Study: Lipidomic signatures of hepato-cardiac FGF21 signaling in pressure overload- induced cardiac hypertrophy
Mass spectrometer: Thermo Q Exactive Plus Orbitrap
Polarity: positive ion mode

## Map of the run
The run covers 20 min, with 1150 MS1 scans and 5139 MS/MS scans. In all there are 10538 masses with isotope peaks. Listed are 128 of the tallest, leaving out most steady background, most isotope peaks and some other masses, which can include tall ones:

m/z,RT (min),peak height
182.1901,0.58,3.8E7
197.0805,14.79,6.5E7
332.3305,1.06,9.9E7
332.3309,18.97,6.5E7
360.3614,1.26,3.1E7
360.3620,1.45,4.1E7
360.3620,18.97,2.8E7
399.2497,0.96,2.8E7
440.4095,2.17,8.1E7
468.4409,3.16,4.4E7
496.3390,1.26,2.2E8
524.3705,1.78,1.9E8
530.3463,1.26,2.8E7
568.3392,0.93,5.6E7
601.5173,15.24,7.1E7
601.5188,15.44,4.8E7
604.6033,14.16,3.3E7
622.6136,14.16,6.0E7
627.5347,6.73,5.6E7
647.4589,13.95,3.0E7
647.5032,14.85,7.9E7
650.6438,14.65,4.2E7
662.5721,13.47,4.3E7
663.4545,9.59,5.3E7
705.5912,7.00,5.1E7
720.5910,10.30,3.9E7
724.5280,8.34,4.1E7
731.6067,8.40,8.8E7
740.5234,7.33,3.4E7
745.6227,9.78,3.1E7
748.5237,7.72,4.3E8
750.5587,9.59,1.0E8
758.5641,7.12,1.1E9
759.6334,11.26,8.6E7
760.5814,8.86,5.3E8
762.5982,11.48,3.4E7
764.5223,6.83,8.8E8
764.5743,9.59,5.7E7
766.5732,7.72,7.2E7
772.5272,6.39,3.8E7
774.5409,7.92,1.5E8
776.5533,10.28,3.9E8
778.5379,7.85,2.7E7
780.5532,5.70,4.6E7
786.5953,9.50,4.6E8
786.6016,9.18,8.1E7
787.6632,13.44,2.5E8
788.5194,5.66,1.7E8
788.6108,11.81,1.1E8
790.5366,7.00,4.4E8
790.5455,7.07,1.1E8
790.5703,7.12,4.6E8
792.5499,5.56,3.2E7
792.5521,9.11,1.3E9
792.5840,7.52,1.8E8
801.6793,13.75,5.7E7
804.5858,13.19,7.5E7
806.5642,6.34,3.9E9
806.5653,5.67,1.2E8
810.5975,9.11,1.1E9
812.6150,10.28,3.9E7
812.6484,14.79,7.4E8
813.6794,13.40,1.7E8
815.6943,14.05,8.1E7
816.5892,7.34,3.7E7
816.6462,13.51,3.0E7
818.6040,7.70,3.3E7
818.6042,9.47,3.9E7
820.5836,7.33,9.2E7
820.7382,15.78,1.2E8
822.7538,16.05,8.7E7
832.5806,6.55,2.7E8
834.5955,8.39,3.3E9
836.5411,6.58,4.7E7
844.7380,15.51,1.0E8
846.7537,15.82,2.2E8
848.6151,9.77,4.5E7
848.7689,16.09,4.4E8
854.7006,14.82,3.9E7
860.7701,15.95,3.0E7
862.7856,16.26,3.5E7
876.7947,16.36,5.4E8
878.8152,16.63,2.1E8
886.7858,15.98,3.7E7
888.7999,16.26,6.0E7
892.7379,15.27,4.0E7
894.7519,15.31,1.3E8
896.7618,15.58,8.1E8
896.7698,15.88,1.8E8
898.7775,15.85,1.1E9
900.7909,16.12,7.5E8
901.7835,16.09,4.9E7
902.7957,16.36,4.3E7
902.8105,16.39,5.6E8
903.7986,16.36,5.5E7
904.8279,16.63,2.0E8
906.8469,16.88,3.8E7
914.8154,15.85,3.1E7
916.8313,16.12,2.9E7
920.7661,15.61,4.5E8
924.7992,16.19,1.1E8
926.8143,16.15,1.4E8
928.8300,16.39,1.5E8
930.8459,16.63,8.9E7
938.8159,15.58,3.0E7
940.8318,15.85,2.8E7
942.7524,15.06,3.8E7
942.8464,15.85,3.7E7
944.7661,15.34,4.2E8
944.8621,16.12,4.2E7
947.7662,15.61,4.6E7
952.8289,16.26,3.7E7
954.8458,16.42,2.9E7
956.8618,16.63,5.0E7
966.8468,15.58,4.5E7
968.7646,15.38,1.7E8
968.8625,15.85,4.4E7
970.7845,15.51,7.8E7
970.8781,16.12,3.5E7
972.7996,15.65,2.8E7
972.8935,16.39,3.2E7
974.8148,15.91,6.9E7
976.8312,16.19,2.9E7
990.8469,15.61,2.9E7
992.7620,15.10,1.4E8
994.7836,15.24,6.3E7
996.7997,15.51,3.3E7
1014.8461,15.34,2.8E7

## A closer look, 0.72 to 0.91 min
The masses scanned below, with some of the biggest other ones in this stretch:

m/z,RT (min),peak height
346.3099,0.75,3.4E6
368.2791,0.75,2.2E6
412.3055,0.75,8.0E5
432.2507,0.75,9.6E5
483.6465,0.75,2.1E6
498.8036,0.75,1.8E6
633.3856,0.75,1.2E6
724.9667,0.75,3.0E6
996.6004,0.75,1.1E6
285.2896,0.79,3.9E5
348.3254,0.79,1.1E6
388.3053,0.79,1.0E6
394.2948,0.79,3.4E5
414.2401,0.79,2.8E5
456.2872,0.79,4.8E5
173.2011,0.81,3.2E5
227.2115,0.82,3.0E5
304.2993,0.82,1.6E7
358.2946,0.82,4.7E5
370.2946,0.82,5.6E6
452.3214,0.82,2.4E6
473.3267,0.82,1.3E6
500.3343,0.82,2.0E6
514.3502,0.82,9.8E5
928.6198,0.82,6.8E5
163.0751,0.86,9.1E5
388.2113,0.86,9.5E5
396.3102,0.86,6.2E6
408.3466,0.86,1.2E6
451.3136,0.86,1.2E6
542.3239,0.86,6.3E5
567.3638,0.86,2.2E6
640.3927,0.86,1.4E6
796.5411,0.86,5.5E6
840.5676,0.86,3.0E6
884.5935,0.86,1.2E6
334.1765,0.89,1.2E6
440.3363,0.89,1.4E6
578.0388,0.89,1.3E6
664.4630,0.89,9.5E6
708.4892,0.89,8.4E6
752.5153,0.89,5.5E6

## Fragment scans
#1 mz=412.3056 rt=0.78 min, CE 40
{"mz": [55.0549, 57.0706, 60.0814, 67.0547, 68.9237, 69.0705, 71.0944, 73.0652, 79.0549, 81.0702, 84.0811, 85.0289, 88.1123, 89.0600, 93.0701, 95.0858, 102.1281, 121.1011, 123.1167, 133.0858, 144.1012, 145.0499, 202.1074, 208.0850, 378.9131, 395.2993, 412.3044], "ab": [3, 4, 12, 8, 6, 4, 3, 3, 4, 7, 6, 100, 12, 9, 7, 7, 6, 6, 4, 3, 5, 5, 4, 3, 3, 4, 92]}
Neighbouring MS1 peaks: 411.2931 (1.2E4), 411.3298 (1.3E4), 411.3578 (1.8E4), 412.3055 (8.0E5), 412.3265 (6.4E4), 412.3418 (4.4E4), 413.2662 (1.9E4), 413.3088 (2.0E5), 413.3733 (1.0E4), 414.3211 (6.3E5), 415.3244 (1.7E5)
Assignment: [M+H]+ of CAR 16:2;O, C23H41NO5 (rule-based lipid annotation). Only the carbons, unsaturation and extra oxygens of the chain are known.
Annotated peaks:
- 57.0706 C4H9+
- 60.0814 C3H10N+
- 67.0547 C5H7+
- 79.0549 C6H7+
- 81.0702 C6H9+
- 84.0811 C5H10N+
- 85.0289 C4H5O2+
- 88.1123 C5H14N+
- 93.0701 C7H9+
- 95.0858 C7H11+
- 102.1281 C6H16N+
- 121.1011 C9H13+
- 145.0499 C6H9O4+
- 412.3044 C23H42NO5+ precursor

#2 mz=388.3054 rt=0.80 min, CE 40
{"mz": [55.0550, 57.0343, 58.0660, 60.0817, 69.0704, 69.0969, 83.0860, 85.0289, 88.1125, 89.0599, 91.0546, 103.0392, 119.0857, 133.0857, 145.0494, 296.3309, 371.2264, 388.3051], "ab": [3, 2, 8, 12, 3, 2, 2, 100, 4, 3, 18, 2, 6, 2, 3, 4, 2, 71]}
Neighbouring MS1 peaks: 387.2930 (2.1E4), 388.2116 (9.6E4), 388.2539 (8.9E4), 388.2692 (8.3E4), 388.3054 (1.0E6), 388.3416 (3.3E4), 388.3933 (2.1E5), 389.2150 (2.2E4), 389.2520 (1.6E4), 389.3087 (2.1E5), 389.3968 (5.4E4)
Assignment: Lipid: CAR 14:0;O (C21H41NO5, [M+H]+).
Annotated peaks:
- 58.0660 C3H8N+
- 60.0817 C3H10N+
- 85.0289 C4H5O2+
- 91.0546 C7H7+
- 119.0857 C9H11+
- 388.3051 C21H42NO5+ precursor

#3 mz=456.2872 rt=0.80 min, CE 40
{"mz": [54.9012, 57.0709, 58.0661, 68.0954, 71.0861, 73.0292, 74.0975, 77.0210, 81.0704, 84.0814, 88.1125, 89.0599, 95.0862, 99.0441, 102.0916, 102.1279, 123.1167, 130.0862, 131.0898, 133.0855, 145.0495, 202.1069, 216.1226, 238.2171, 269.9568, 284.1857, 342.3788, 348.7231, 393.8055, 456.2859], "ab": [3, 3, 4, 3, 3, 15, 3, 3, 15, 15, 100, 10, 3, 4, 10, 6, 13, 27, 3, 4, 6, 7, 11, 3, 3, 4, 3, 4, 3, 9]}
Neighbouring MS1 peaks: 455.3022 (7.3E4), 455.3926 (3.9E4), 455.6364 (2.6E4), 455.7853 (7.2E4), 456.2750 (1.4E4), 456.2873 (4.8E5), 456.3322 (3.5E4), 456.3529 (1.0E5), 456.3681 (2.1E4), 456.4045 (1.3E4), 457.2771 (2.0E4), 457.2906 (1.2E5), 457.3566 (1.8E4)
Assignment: Low-mass fragments fit 123.1167 C9H15+, 102.1279 C6H16N+, 89.0599 C4H9O2+, 88.1125 C5H14N+, 84.0814 C5H10N+, 81.0704 C6H9+, 73.0292 C3H5O2+. Possible markers: 84.0814 (lysine or pipecolate immonium). Tentative formulas, best first: C24H43NO5P+ 0.32.

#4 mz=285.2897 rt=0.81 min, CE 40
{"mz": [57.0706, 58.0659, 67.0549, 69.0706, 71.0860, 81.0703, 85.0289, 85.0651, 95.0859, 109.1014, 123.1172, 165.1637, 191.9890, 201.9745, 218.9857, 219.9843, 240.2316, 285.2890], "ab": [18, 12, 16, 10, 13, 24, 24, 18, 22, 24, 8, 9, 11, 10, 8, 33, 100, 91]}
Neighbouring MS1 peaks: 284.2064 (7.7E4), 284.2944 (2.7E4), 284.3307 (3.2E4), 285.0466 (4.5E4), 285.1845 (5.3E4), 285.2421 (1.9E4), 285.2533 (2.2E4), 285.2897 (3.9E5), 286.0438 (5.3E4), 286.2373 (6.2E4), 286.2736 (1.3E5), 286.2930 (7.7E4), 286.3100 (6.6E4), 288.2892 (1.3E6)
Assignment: Best ion formula, uncertain: C17H37N2O+. This ion alone may not settle the call.
Annotated peaks:
- 57.0706 C4H9+
- 58.0659 C3H8N+
- 67.0549 C5H7+
- 69.0706 C5H9+
- 71.0860 C5H11+
- 81.0703 C6H9+
- 85.0651 C5H9O+
- 95.0859 C7H11+
- 109.1014 C8H13+
- 123.1172 C9H15+
- 240.2316 C15H30NO+ (loss of C2H7N)
- 285.2890 C17H37N2O+ precursor

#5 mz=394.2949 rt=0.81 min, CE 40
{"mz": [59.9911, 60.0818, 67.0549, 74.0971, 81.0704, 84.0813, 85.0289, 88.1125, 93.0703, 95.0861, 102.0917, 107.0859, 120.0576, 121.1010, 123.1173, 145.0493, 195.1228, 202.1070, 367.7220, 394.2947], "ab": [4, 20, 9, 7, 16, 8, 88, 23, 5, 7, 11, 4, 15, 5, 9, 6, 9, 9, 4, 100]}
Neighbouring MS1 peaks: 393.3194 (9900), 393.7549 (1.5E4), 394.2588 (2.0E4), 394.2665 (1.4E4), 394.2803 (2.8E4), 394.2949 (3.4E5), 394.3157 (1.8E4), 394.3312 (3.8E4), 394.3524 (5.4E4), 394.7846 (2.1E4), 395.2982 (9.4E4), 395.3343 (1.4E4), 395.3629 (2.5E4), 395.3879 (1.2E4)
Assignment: Appears at about the same time as scan 1, and together they fit one molecule, C23H41NO5, as [M+H]+ there and [M+H-H2O]+ here. The ion is then C23H40NO4+.
Annotated peaks:
- 60.0818 C3H10N+
- 67.0549 C5H7+
- 74.0971 C4H12N+
- 81.0704 C6H9+
- 84.0813 C5H10N+
- 85.0289 C4H5O2+
- 88.1125 C5H14N+
- 93.0703 C7H9+
- 95.0861 C7H11+
- 102.0917 C5H12NO+
- 107.0859 C8H11+
- 120.0576 C8H8O+•
- 121.1010 C9H13+
- 123.1173 C9H15+
- 145.0493 C6H9O4+
- 202.1070 C9H16NO4+
- 394.2947 C23H40NO4+ precursor

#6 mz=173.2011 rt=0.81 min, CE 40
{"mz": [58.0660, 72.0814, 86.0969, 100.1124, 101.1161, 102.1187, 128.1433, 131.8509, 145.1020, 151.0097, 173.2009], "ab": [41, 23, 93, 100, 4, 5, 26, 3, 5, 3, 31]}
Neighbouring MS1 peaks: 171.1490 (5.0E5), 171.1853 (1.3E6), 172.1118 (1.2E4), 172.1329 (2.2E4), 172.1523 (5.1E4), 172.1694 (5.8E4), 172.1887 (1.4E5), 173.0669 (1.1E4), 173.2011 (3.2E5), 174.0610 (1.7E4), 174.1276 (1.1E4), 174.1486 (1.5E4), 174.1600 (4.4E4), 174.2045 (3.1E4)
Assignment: Ion C10H25N2+, likely [M+H]+ of C10H24N2; structure open. Likely class: Organonitrogen compounds.
Chance of each structure for C10H24N2 [M+H]+:
- 1-N,1-N,3-N-triethylbutane-1,3-diamine, CCNC(C)CCN(CC)CC (0.14)
- other (0.86)
Annotated peaks:
- 58.0660 C3H8N+
- 72.0814 C4H10N+
- 86.0969 C5H12N+ (loss of C5H13N)
- 100.1124 C6H14N+ (loss of C4H11N)
- 128.1433 C8H18N+ (loss of C2H7N)
- 173.2009 C10H25N2+ precursor

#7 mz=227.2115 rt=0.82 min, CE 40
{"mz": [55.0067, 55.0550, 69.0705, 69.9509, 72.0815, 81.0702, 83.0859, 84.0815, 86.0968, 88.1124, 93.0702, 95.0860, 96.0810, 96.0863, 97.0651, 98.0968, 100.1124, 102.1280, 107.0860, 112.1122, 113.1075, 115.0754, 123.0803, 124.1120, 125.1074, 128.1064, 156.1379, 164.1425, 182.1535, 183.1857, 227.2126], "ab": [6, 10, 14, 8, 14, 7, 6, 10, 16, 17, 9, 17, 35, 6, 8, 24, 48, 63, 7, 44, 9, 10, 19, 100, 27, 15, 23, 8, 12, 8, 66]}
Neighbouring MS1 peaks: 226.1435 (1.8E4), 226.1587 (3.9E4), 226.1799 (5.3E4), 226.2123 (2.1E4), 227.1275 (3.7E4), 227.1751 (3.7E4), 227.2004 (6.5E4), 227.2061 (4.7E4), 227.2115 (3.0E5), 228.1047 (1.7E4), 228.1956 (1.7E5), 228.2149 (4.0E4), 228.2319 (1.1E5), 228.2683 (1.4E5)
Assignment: Ion C13H27N2O+, likely [M+H]+ of C13H26N2O; structure open.
Annotated peaks:
- 55.0550 C4H7+
- 69.0705 C5H9+
- 72.0815 C4H10N+
- 81.0702 C6H9+
- 83.0859 C6H11+
- 84.0815 C5H10N+
- 86.0968 C5H12N+
- 88.1124 C5H14N+
- 93.0702 C7H9+
- 95.0860 C7H11+
- 96.0810 C6H10N+
- 97.0651 C6H9O+
- 98.0968 C6H12N+
- 100.1124 C6H14N+
- 102.1280 C6H16N+
- 107.0860 C8H11+
- 112.1122 C7H14N+
- 113.1075 C6H13N2+
- 123.0803 C8H11O+
- 124.1120 C8H14N+
- 125.1074 C7H13N2+
- 128.1064 C7H14NO+ (loss of C6H13N)
- 156.1379 C9H18NO+ (loss of C4H9N)
- 182.1535 C11H20NO+ (loss of C2H7N)
- 183.1857 C11H23N2+ (loss of C2H4O)
- 227.2126 C13H27N2O+ precursor

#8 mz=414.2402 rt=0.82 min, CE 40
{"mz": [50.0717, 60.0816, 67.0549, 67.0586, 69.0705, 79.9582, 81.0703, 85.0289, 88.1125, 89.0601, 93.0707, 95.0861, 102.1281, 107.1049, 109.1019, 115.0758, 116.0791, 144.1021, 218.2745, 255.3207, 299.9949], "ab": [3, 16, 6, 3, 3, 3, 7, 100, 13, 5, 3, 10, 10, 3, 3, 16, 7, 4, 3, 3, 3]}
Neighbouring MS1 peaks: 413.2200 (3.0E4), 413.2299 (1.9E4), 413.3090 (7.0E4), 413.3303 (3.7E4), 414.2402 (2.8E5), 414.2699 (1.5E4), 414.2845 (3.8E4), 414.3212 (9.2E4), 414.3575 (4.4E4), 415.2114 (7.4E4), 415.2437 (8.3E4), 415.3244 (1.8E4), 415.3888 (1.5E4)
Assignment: Low-mass fragments fit 102.1281 C6H16N+, 95.0861 C7H11+, 88.1125 C5H14N+, 85.0289 C4H5O2+, 81.0703 C6H9+, 67.0549 C5H7+, 60.0816 C3H10N+. Possible markers: 85.0289 (the acylcarnitine marker). Tentative formulas, best first: C21H37NO5P+ 0.19.

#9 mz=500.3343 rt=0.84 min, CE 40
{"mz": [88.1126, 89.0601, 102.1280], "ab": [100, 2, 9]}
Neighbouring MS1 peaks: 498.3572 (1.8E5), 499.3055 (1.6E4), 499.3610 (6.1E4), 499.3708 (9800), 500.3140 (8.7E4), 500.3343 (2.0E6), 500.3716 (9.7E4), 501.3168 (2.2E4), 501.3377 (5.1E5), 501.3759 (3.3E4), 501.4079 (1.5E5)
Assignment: Tentative formulas, best first: C23H51NO8P+ 0.55; C30H46NO5+ 0.16. The first would be C23H50NO8P as [M+H]+. Assuming C23H51NO8P+: peaks explained: 102.1280 C6H16N+, 88.1126 C5H14N+.

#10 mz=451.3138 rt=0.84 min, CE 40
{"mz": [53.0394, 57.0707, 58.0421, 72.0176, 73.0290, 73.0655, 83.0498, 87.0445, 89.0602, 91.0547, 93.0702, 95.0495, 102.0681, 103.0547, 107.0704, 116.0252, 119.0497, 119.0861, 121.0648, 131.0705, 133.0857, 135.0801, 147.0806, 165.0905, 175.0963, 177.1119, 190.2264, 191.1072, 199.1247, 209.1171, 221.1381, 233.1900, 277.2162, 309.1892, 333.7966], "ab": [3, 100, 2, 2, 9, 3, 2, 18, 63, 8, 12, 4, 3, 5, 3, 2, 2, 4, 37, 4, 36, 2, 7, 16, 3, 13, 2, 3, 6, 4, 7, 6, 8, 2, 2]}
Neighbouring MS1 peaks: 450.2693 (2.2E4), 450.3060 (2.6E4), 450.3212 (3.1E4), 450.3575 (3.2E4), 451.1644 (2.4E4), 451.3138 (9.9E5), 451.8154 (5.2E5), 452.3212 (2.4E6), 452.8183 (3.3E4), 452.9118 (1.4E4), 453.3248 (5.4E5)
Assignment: Low-mass fragments fit 93.0702 C7H9+, 91.0547 C7H7+, 89.0602 C4H9O2+, 87.0445 C4H7O2+, 73.0290 C3H5O2+, 57.0707 C4H9+. Possible markers: 89.0602 (polyethylene glycol unit).

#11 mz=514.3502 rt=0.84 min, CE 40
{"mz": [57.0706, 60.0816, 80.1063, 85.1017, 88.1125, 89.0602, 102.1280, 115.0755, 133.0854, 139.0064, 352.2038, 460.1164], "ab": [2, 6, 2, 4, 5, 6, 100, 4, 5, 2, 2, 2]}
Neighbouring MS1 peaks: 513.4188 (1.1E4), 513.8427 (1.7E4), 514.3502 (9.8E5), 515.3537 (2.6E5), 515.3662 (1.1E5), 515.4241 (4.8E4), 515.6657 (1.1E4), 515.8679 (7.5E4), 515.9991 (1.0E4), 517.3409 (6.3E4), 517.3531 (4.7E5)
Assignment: Low-mass fragments fit 102.1280 C6H16N+, 89.0602 C4H9O2+, 88.1125 C5H14N+, 60.0816 C3H10N+. Tentative formulas, best first: C31H48NO5+ 0.29.

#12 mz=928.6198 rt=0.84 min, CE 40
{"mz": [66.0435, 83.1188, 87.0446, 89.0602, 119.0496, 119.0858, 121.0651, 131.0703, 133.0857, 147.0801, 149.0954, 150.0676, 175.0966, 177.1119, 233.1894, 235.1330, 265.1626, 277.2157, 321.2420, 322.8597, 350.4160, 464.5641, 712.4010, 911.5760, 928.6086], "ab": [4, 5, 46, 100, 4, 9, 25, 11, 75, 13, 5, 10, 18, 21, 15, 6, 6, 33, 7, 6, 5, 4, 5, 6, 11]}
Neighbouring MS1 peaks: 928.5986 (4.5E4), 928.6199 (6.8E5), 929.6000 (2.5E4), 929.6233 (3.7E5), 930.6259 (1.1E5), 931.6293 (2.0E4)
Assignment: Ion C46H90NO17+, likely [M+NH4]+ of C46H86O17; structure open.
Chance of each structure for C46H86O17 [M+NH4]+:
- CC(C)(C)CC(C)(C)c1ccc(OCCOCCOCCOCCOCCOCCOCCOCCOCCOCCOCCOCCOCCOCCOCCOCCO)cc1 (0.32)
- CCCCCCCCc1ccc(OCCOCCOCCOCCOCCOCCOCCOCCOCCOCCOCCOCCOCCOCCOCCOCCO)cc1 (0.14)
- other (0.54)
Annotated peaks:
- 87.0446 C4H7O2+
- 89.0602 C4H9O2+
- 119.0496 C8H7O+
- 119.0858 C9H11+
- 121.0651 C8H9O+
- 131.0703 C6H11O3+
- 133.0857 C6H13O3+
- 147.0801 C10H11O+
- 150.0676 C9H10O2+•
- 175.0966 C8H15O4+
- 177.1119 C8H17O4+
- 233.1894 C16H25O+
- 235.1330 C14H19O3+
- 277.2157 C18H29O2+
- 321.2420 C20H33O3+

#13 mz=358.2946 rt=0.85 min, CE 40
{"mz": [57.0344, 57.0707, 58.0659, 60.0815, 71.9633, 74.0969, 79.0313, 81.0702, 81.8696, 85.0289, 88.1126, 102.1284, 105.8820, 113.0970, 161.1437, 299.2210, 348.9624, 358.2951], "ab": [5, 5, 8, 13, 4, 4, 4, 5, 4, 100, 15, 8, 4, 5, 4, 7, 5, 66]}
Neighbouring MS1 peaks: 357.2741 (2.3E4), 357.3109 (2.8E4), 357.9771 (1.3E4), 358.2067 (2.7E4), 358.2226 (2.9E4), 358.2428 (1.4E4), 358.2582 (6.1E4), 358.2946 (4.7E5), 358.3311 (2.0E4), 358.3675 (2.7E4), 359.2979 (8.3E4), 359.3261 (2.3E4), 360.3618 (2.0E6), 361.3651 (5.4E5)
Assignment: acylcarnitine; CAR 13:0; C20H39NO4; [M+H]+.
Annotated peaks:
- 57.0344 C3H5O+
- 57.0707 C4H9+
- 58.0659 C3H8N+
- 60.0815 C3H10N+
- 81.0702 C6H9+
- 85.0289 C4H5O2+
- 88.1126 C5H14N+
- 102.1284 C6H16N+
- 113.0970 C7H13O+
- 299.2210 C17H31O4+ (loss of C3H9N)
- 358.2951 C20H40NO4+ precursor

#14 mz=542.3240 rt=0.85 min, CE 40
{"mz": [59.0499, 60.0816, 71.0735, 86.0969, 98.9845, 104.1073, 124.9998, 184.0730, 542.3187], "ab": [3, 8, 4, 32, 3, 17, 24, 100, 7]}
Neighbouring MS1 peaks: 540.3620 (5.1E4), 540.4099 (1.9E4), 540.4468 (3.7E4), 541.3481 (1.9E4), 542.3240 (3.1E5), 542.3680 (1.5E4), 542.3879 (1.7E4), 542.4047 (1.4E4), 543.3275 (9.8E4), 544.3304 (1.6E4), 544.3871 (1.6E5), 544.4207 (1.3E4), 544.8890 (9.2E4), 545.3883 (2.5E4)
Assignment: lysophosphatidylcholine; LPC 20:5; C28H48NO7P; [M+H]+. Double-bond position and branching are not determined.
Annotated peaks:
- 60.0816 C3H10N+
- 86.0969 C5H12N+
- 104.1073 C5H14NO+
- 124.9998 C2H6O4P+
- 184.0730 C5H15NO4P+

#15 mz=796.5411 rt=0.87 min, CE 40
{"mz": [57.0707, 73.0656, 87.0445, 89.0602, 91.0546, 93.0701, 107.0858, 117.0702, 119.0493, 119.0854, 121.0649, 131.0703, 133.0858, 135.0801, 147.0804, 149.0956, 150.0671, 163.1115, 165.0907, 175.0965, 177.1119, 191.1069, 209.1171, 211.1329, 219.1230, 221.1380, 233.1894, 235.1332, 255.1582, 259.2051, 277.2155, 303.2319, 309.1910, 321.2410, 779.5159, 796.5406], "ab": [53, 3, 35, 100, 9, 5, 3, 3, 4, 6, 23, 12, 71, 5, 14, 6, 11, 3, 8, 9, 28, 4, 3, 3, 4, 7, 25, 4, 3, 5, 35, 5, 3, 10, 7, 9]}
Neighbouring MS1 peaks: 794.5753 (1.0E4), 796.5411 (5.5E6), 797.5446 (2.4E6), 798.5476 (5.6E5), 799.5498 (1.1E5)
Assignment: Ion C40H78NO14+, likely [M+NH4]+ of C40H74O14; structure open. Likely class: Benzene and substituted derivatives.
Chance of each structure for C40H74O14 [M+NH4]+:
- Triton X-100.13, CC(C)(C)CC(C)(C)c1ccc(OCCOCCOCCOCCOCCOCCOCCOCCOCCOCCOCCOCCOCCO)cc1 (0.48)
- CCCCCCCCc1ccc(OCCOCCOCCOCCOCCOCCOCCOCCOCCOCCOCCOCCOCCO)cc1 (0.15)
- other (0.37)
Annotated peaks:
- 57.0707 C4H9+
- 87.0445 C4H7O2+
- 89.0602 C4H9O2+
- 91.0546 C7H7+
- 93.0701 C7H9+
- 119.0493 C8H7O+
- 119.0854 C9H11+
- 121.0649 C8H9O+
- 131.0703 C6H11O3+
- 133.0858 C6H13O3+
- 135.0801 C9H11O+
- 147.0804 C10H11O+
- 149.0956 C10H13O+
- 150.0671 C9H10O2+•
- 165.0907 C10H13O2+
- 175.0965 C8H15O4+
- 177.1119 C8H17O4+
- 191.1069 C12H15O2+
- 219.1230 C10H19O5+
- 221.1380 C10H21O5+
- 233.1894 C16H25O+
- 259.2051 C18H27O+
- 277.2155 C18H29O2+
- 303.2319 C20H31O2+
- 779.5159 C40H75O14+ (loss of NH3)
- 796.5406 C40H78NO14+ precursor

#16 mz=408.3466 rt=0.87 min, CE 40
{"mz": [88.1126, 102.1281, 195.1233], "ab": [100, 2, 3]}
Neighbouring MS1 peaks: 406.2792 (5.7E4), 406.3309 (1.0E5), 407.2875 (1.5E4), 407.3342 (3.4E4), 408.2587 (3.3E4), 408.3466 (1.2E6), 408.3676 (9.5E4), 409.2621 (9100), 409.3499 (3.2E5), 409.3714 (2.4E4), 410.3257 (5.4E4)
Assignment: Best ion formula, uncertain: C25H46NO3+. A better scan would help confirm this.
Annotated peaks:
- 88.1126 C5H14N+

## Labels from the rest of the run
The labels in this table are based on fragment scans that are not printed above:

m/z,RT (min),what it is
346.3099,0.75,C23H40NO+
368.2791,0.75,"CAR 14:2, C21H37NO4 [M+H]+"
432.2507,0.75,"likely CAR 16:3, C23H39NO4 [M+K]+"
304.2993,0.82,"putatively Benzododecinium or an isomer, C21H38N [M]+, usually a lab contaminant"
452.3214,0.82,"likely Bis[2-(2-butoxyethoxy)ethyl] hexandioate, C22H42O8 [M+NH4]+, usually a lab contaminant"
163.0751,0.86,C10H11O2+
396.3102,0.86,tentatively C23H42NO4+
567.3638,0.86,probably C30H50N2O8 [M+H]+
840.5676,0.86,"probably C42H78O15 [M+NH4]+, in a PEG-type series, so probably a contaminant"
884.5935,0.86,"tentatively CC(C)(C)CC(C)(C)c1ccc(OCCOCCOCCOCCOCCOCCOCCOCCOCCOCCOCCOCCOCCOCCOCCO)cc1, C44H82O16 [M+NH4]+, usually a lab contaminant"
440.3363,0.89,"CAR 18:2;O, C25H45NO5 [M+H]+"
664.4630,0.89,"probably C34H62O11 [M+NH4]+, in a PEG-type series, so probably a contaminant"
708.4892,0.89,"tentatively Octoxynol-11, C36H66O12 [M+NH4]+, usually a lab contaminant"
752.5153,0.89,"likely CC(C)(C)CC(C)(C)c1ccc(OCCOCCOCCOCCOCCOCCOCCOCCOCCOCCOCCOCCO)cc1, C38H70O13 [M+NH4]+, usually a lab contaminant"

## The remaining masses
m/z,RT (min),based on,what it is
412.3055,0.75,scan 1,"CAR 16:2;O, C23H41NO5 [M+H]+"
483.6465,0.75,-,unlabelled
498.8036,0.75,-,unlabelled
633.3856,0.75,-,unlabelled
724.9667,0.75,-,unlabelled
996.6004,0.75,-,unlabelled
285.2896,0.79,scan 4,tentatively C17H37N2O+
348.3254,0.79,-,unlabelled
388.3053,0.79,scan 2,"CAR 14:0;O, C21H41NO5 [M+H]+"
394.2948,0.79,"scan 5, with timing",probably [M+H-H2O]+ of the molecule that gives 412.3055 (CAR 16:2;O)
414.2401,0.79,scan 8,unlabelled
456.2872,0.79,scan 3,unlabelled
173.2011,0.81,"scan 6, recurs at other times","probably C10H24N2 [M+H]+ (perhaps background, or a peak's tail)"
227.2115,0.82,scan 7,probably C13H26N2O [M+H]+
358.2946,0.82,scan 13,"CAR 13:0, C20H39NO4 [M+H]+"
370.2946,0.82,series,"probably a PEG-type polymer or detergent, in a series 44.026 Da apart in neutral mass"
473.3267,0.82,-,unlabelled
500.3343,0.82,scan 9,unlabelled
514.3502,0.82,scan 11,unlabelled
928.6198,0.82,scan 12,probably C46H86O17 [M+NH4]+
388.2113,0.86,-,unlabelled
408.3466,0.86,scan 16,tentatively C25H46NO3+
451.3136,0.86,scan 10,unlabelled
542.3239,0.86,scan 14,"LPC 20:5, C28H48NO7P [M+H]+"
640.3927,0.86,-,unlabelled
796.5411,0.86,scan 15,"probably C40H74O14 [M+NH4]+, in a PEG-type series, so probably a contaminant"
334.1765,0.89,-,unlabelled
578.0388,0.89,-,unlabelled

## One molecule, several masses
- At 0.75 min, 2 masses probably come from one molecule, CAR 16:2;O (C23H41NO5): 412.3055 [M+H]+ and 394.2948 [M+H-H2O]+.